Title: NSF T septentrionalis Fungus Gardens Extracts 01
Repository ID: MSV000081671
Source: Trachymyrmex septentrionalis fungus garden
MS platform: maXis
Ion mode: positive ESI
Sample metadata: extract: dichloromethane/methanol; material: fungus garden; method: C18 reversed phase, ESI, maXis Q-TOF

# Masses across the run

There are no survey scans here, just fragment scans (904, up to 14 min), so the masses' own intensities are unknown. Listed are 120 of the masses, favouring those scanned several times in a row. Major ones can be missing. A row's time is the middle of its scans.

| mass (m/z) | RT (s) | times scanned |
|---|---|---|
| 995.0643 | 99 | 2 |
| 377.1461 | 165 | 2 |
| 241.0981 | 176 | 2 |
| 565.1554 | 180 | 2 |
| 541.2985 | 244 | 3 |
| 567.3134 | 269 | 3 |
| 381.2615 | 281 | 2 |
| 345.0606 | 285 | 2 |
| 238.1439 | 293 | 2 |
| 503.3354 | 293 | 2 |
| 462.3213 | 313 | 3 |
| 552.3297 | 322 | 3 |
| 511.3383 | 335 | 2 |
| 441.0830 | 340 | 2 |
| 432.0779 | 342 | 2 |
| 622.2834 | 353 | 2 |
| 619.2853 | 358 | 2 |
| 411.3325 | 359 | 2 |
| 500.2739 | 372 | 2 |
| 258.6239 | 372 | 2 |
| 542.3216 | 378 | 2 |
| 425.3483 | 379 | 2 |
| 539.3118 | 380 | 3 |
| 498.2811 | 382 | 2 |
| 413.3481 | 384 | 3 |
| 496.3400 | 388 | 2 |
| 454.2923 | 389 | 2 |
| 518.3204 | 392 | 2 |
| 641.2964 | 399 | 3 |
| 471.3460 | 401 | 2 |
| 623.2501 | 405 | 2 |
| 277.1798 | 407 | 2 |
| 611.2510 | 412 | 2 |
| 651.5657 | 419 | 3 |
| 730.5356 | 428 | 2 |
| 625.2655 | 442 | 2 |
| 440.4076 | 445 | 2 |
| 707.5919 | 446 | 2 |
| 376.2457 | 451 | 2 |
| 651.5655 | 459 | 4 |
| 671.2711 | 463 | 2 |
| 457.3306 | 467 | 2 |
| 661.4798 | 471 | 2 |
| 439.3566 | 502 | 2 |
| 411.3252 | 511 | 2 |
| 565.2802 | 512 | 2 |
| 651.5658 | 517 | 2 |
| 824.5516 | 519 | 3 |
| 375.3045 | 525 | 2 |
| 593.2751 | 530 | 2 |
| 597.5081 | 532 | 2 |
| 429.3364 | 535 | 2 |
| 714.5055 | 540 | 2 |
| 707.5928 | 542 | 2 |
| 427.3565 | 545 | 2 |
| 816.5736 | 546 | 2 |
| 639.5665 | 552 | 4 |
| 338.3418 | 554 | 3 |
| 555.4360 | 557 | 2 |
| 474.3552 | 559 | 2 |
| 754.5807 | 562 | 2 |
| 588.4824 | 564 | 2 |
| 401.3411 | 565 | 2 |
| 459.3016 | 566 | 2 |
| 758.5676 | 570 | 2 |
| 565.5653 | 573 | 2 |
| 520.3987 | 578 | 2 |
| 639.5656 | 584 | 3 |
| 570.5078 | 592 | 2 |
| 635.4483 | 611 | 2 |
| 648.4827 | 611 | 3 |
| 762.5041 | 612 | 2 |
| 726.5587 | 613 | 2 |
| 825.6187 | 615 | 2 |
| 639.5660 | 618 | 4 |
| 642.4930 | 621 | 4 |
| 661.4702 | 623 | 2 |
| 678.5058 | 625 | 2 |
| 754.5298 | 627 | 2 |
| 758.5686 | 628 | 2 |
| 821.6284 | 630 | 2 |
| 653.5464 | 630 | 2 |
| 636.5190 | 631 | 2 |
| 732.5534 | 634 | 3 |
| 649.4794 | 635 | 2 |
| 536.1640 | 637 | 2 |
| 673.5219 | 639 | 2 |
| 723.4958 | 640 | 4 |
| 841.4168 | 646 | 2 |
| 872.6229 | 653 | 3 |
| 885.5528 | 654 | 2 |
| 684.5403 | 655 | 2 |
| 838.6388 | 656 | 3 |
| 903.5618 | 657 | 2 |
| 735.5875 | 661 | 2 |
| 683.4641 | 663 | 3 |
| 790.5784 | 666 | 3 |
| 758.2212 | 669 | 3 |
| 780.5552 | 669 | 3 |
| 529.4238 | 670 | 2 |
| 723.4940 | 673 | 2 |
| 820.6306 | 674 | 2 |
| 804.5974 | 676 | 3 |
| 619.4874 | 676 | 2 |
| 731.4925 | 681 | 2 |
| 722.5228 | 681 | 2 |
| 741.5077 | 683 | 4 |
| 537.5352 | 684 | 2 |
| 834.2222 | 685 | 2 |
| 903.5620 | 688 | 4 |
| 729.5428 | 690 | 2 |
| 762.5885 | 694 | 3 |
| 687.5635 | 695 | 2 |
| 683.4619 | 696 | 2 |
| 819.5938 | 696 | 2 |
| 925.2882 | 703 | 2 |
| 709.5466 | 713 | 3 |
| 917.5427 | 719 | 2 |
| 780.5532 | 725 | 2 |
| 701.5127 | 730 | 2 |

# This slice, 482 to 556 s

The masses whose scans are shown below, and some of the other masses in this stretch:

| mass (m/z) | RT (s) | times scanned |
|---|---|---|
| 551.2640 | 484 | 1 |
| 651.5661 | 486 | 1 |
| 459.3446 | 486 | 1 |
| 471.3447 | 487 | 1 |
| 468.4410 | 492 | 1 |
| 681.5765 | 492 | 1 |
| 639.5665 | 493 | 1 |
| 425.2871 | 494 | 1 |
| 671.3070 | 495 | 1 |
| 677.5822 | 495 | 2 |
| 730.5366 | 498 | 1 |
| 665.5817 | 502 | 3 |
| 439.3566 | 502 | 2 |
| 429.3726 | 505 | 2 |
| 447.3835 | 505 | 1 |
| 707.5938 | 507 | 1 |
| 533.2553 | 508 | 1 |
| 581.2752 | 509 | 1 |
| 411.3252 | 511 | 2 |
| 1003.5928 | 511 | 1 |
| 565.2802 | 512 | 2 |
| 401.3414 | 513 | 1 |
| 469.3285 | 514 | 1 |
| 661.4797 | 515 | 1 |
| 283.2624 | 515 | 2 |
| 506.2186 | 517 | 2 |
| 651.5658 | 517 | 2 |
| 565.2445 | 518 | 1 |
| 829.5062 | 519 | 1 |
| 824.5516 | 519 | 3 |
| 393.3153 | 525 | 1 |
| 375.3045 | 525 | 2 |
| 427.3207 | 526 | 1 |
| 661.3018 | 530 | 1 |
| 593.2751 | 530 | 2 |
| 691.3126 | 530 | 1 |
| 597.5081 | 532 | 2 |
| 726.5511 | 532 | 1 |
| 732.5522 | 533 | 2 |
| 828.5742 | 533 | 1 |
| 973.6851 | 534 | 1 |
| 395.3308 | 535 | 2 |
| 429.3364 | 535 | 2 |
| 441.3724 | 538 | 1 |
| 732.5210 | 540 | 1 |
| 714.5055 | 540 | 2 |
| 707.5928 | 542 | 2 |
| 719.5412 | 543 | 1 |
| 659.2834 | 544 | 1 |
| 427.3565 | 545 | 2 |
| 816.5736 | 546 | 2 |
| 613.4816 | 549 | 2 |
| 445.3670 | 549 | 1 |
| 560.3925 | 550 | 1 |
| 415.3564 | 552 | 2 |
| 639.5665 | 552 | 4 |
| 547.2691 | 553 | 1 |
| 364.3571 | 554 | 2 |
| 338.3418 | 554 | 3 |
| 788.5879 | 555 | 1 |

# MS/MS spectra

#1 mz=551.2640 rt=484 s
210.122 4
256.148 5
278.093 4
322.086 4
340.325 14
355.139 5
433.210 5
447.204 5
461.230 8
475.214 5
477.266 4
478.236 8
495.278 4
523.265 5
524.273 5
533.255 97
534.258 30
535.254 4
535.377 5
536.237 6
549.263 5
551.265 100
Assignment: Best ion formula, uncertain: C32H39O8+.
Peaks:
- m/z 533.255 C32H37O7+ loss of H2O
- m/z 461.230 C29H33O5+ loss of C3H6O3
- m/z 355.139 C17H23O8+ loss of C15H16

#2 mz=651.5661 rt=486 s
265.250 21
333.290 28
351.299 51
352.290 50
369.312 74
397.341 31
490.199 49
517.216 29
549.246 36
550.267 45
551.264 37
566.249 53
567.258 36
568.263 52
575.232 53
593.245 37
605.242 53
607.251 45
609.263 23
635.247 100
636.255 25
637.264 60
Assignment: Ion formula C39H75N2O5+; adduct and structure open. A better scan would help confirm this. Some main peaks are unassigned, so the spectrum may be mixed.

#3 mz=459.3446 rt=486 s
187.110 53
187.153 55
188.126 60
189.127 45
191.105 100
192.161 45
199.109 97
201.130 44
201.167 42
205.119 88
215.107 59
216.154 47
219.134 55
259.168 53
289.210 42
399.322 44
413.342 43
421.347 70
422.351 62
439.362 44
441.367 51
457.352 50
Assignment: Best ion formula, uncertain: C29H47O4+. A better scan would help confirm this.

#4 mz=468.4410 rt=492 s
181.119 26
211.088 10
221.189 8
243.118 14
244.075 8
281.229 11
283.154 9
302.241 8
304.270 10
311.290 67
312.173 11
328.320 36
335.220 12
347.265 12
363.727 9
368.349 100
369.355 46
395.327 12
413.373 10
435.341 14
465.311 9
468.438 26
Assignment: Best ion formula, uncertain: C29H58NO3+. Some main peaks are unassigned, so the spectrum may be mixed.

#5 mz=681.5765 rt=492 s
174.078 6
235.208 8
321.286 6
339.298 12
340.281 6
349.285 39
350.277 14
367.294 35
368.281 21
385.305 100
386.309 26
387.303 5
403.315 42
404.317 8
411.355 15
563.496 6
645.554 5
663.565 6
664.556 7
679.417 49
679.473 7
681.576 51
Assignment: C40H77N2O6+; most likely C40H76N2O6 as [M+H]+. No structure assigned. Class: Carboxylic acids and derivatives.
Peaks:
- m/z 681.576 C40H77N2O6+ precursor
- m/z 663.565 C40H75N2O5+ loss of H2O
- m/z 645.554 C40H73N2O4+ loss of 2 H2O
- m/z 563.496 C31H67N2O6+ loss of C9H10
- m/z 403.315 C21H43N2O5+
- m/z 385.305 C21H41N2O4+
- m/z 367.294 C21H39N2O3+
- m/z 349.285 C21H37N2O2+

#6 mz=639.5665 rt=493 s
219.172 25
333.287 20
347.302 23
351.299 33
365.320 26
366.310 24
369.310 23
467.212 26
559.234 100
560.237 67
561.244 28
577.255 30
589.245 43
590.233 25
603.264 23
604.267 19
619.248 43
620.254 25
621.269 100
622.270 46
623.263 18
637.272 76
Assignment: Best ion formula, uncertain: C38H75N2O5+. This ion alone may not settle the call. Some main peaks are unassigned, so the spectrum may be mixed.

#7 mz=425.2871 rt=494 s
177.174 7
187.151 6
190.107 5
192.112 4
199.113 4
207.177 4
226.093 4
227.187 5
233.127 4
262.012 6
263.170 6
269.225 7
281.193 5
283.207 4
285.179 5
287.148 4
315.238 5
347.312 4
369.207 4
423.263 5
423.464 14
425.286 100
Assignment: Best ion formula, uncertain: C22H42NaO6+. This ion alone may not settle the call.

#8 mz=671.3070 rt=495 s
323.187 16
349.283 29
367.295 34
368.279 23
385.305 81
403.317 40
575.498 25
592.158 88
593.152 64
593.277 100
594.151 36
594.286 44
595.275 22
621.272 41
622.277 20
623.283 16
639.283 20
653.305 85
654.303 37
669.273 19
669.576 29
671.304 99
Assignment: Best ion formula, uncertain: C37H43N4O8+.

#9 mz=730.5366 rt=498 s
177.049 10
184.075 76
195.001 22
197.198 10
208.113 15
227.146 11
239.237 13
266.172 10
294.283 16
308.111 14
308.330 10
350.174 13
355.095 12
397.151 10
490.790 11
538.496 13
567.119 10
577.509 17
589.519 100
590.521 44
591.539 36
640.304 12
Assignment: Ion formula C40H77NO8P+; adduct and structure open. Class: Glycerophospholipids.
Peaks:
- m/z 589.519 C38H69O4+ loss of C2H8NO4P
- m/z 538.496 C37H64NO+
- m/z 308.330 C21H42N+
- m/z 239.237 C16H31O+
- m/z 208.113 C15H14N+
- m/z 184.075 C12H10NO+

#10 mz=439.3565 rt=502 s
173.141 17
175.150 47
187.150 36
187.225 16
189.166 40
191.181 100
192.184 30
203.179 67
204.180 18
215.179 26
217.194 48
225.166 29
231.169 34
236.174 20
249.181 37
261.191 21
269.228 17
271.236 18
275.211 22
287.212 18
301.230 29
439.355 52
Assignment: Ion formula C30H47O2+; adduct and structure open. Some main peaks are unassigned, so the spectrum may be mixed.

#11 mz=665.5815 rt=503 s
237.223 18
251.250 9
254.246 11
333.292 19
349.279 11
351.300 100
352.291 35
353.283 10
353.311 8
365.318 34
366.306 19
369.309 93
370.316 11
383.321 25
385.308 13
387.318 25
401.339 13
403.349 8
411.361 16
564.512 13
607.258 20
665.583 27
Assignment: Best ion formula, uncertain: C40H77N2O5+.

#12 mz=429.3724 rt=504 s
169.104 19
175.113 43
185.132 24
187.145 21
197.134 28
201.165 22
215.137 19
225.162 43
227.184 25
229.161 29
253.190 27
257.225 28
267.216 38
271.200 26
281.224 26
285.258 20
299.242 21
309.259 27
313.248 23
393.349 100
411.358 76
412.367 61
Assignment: Ion formula C29H49O2+; adduct and structure open. Some main peaks are unassigned, so the spectrum may be mixed.

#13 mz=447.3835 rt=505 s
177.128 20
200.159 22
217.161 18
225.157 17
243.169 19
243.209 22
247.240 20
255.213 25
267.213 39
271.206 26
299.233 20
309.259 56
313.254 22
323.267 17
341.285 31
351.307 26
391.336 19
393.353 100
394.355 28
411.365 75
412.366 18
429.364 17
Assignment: Best ion formula, uncertain: C29H51O3+. Some main peaks are unassigned, so the spectrum may be mixed.

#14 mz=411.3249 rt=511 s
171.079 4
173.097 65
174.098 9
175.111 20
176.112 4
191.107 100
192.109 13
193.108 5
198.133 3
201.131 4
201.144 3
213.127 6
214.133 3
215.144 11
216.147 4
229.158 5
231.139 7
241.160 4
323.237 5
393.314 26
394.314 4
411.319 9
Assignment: C28H43O2+; most likely C28H42O2 as [M+H]+. No structure assigned. Class: Steroids and steroid derivatives.
Peaks:
- m/z 393.314 C28H41O+ loss of H2O
- m/z 323.237 C23H31O+ loss of C5H12O
- m/z 231.139 C15H19O2+ loss of C13H24
- m/z 229.158 C16H21O+ loss of C12H22O
- m/z 213.127 C15H17O+ loss of C13H26O
- m/z 191.107 C12H15O2+
- m/z 175.111 C12H15O+
- m/z 173.097 C12H13O+
Structure candidates, most likely first:
- C=C(CCC(C)C1CCC2C3=C(CCC21C)C1(C)CCC(O)CC1=CC3=O)C(C)C as [M+H]+ (in silico) 0.18
- Ergosterol peroxide, CC(C)C(C)C=CC(C)C1CCC2C1(C)CCC1C23C=CC2(CC(O)CCC12C)OO3 as [M+H-H2O]+ 0.13
- none of these 0.69

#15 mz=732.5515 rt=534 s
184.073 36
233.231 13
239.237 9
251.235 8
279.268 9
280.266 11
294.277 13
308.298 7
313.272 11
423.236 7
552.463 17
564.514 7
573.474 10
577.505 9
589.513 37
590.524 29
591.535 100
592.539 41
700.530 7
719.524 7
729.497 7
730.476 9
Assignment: Ion formula C40H79NO8P+; adduct and structure open.
Peaks:
- m/z 700.530 C39H75NO7P+ loss of CH4O
- m/z 591.535 C38H71O4+ loss of C2H8NO4P
- m/z 590.524 C34H73NO4P+ loss of C6H6O4
- m/z 552.463 C33H62NO5+ loss of C7H17O3P
- m/z 313.272 C19H37O3+
- m/z 294.277 C19H36NO+
- m/z 279.268 C19H35O+
- m/z 239.237 C16H31O+
- m/z 184.073 C5H15NO4P+

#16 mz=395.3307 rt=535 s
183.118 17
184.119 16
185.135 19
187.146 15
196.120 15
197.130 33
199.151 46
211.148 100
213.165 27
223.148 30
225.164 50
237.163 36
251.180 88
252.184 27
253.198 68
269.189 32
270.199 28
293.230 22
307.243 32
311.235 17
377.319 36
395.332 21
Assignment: Ion formula C28H43O+; adduct and structure open.
Peaks:
- m/z 395.332 C28H43O+ precursor
- m/z 377.319 C28H41+ loss of H2O
- m/z 307.243 C23H31+ loss of C5H12O
- m/z 270.199 C19H26O+•
- m/z 269.189 C19H25O+ loss of C9H18
- m/z 251.180 C19H23+ loss of C9H20O
- m/z 237.163 C18H21+ loss of C10H22O
- m/z 225.164 C17H21+ loss of C11H22O
- m/z 223.148 C17H19+ loss of C11H24O
- m/z 211.148 C16H19+ loss of C12H24O
Structure candidates for C28H42O [M+H]+, most likely first:
- CC(C)C(C)C=CC(C)C1CC=C2C3=C(CCC21C)C1(C)CCC(O)CC1=CC3 0.11
- none of these 0.89

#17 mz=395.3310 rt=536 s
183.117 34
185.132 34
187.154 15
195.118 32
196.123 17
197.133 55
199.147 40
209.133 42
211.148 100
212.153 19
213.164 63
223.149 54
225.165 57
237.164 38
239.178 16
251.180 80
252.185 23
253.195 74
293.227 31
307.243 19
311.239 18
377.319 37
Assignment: Ion formula C28H43O+; adduct and structure open.
Peaks:
- m/z 377.319 C28H41+ loss of H2O
- m/z 293.227 C22H29+ loss of C6H14O
- m/z 253.195 C19H25+ loss of C9H18O
- m/z 251.180 C19H23+ loss of C9H20O
- m/z 237.164 C18H21+ loss of C10H22O
- m/z 225.165 C17H21+ loss of C11H22O
- m/z 213.164 C16H21+ loss of C12H22O
- m/z 211.148 C16H19+ loss of C12H24O
- m/z 209.133 C16H17+ loss of C12H26O
- m/z 199.147 C15H19+ loss of C13H24O
- m/z 185.132 C14H17+
- m/z 183.117 C14H15+

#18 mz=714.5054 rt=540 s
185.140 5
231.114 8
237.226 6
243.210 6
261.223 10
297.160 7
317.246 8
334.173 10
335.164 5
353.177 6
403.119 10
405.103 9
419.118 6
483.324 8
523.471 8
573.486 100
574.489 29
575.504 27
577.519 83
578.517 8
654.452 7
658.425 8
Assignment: Level 3: PE 34:3 | C39H72NO8P | [M+H]+.
Peaks:
- m/z 654.452 C36H65NO7P+ loss of C3H8O
- m/z 577.519 C37H69O4+ loss of C2H4NO4P
- m/z 575.504 C37H67O4+ loss of C2H6NO4P
- m/z 573.486 C37H65O4+ loss of C2H8NO4P
- m/z 523.471 C33H63O4+ loss of C6H10NO4P
- m/z 483.324 C27H48O5P+
- m/z 335.164 C22H23O3+
- m/z 317.246 C21H33O2+
- m/z 297.160 C16H26O3P+
- m/z 243.210 C18H27+
- m/z 231.114 C11H20O3P+

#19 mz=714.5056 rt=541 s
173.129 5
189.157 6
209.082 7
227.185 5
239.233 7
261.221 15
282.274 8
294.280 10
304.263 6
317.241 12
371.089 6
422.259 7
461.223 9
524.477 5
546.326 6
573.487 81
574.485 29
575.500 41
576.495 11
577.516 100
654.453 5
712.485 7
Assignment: Fragments are those of a phosphatidylethanolamine. Mass fits PE 34:3, C39H72NO8P, as [M+H]+.
Peaks:
- m/z 577.516 C37H69O4+ loss of C2H4NO4P
- m/z 575.500 C37H67O4+ loss of C2H6NO4P
- m/z 574.485 C36H64NO4+ loss of C3H9O4P
- m/z 573.487 C37H65O4+ loss of C2H8NO4P
- m/z 304.263 C20H34NO+
- m/z 294.280 C19H36NO+
- m/z 261.221 C18H29O+

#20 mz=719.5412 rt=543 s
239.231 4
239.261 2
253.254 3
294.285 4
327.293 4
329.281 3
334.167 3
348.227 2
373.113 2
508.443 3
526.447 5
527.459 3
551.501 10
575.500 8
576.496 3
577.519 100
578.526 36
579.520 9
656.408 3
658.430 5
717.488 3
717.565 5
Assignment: Best ion formula, uncertain: C41H76NaO8+.
Peaks:
- m/z 575.500 C35H68NaO4+ loss of C6H8O4

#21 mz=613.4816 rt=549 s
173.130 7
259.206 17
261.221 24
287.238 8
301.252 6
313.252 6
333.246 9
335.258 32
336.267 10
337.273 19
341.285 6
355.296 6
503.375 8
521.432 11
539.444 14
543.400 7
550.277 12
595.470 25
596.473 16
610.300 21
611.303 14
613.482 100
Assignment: C39H65O5+; most likely C39H64O5 as [M+H]+. No structure assigned. Class: Glycerolipids.
Peaks:
- m/z 613.482 C39H65O5+ precursor
- m/z 595.470 C39H63O4+ loss of H2O
- m/z 539.444 C36H59O3+ loss of C3H6O2
- m/z 503.375 C31H51O5+ loss of C8H14
- m/z 341.285 C24H37O+
- m/z 337.273 C21H37O3+
- m/z 336.267 C21H36O3+•
- m/z 335.258 C21H35O3+
- m/z 313.252 C22H33O+
- m/z 301.252 C21H33O+
- m/z 287.238 C20H31O+
- m/z 261.221 C18H29O+
- m/z 259.206 C18H27O+

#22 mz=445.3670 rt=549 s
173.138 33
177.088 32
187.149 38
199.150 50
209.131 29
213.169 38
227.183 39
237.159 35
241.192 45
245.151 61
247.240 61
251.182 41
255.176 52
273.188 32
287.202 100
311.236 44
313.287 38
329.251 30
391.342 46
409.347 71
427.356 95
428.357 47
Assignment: Best ion formula, uncertain: C29H49O3+. Some main peaks are unassigned, so the spectrum may be mixed.

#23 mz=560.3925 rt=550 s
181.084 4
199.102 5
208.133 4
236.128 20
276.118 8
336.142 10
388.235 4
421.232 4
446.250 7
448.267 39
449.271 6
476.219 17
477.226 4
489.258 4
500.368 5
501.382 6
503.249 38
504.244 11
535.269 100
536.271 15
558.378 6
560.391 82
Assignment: Best ion formula, uncertain: C31H55NNaO6+. A better scan would help confirm this. Some main peaks are unassigned, so the spectrum may be mixed.

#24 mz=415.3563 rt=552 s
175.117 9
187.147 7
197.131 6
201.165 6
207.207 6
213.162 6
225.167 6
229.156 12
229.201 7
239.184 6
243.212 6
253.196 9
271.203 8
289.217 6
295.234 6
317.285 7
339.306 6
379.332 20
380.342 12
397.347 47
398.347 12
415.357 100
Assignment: Ion formula C28H47O2+; adduct and structure open. A better scan would help confirm this.

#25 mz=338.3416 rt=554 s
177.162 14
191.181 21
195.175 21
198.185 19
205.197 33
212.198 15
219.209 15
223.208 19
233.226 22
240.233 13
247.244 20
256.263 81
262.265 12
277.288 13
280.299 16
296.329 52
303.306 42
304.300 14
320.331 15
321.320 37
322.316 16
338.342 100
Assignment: Ion formula C22H44NO+; adduct and structure open.

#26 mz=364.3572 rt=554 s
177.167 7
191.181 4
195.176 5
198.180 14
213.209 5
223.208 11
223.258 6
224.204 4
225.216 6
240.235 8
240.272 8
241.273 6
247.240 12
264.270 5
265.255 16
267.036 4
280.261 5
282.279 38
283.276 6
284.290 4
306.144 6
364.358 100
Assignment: Best ion formula, uncertain: C24H46NO+.

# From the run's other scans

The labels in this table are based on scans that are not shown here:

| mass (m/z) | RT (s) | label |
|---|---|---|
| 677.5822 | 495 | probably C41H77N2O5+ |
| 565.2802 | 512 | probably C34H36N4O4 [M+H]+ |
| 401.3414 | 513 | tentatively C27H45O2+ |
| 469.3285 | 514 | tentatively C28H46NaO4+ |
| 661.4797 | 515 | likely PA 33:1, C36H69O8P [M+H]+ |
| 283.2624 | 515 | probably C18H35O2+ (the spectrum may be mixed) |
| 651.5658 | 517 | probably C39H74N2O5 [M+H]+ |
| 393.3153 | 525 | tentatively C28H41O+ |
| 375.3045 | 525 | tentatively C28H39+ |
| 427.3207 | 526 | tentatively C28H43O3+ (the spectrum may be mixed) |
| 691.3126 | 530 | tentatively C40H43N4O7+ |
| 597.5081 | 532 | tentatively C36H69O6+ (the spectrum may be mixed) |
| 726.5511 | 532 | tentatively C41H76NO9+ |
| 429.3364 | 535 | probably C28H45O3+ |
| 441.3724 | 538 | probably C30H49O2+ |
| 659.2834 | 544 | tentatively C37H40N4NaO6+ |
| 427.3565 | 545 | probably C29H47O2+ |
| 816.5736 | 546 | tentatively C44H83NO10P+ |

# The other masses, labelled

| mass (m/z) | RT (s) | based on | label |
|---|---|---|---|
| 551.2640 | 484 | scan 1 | tentatively C32H39O8+ |
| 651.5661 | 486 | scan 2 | probably C39H75N2O5+ (the spectrum may be mixed) |
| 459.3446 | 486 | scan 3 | tentatively C29H47O4+ |
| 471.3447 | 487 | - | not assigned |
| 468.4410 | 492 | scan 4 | tentatively C29H58NO3+ (the spectrum may be mixed) |
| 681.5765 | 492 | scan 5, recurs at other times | probably C40H76N2O6 [M+H]+ (perhaps background, or a peak's tail) |
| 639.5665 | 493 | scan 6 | tentatively C38H75N2O5+ (the spectrum may be mixed) |
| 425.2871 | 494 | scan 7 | tentatively C22H42NaO6+ |
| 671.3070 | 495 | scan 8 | tentatively C37H43N4O8+ |
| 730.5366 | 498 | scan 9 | C40H77NO8P+ |
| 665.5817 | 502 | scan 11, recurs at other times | tentatively C40H77N2O5+ (perhaps background, or a peak's tail) |
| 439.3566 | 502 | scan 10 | probably C30H47O2+ (the spectrum may be mixed) |
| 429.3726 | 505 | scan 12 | probably C29H49O2+ (the spectrum may be mixed) |
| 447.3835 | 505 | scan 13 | tentatively C29H51O3+ (the spectrum may be mixed) |
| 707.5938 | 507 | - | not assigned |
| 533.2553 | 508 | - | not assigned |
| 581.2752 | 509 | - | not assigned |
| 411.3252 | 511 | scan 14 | probably C28H42O2 [M+H]+ |
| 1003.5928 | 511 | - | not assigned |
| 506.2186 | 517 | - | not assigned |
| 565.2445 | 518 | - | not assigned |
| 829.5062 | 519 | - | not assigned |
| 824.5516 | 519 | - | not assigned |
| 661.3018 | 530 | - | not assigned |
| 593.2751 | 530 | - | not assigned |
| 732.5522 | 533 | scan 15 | C40H79NO8P+ |
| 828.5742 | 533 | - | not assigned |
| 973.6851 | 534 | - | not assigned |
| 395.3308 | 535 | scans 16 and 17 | C28H43O+ |
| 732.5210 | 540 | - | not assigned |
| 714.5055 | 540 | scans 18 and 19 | PE 34:3, C39H72NO8P [M+H]+ |
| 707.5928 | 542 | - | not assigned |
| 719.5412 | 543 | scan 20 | tentatively C41H76NaO8+ |
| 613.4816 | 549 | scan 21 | probably C39H64O5 [M+H]+ |
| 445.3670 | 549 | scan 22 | tentatively C29H49O3+ (the spectrum may be mixed) |
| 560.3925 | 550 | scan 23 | tentatively C31H55NNaO6+ (the spectrum may be mixed) |
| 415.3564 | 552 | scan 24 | probably C28H47O2+ |
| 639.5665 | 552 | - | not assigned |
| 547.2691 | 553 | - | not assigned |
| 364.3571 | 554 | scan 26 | tentatively C24H46NO+ |
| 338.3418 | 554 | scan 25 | probably C22H44NO+ |
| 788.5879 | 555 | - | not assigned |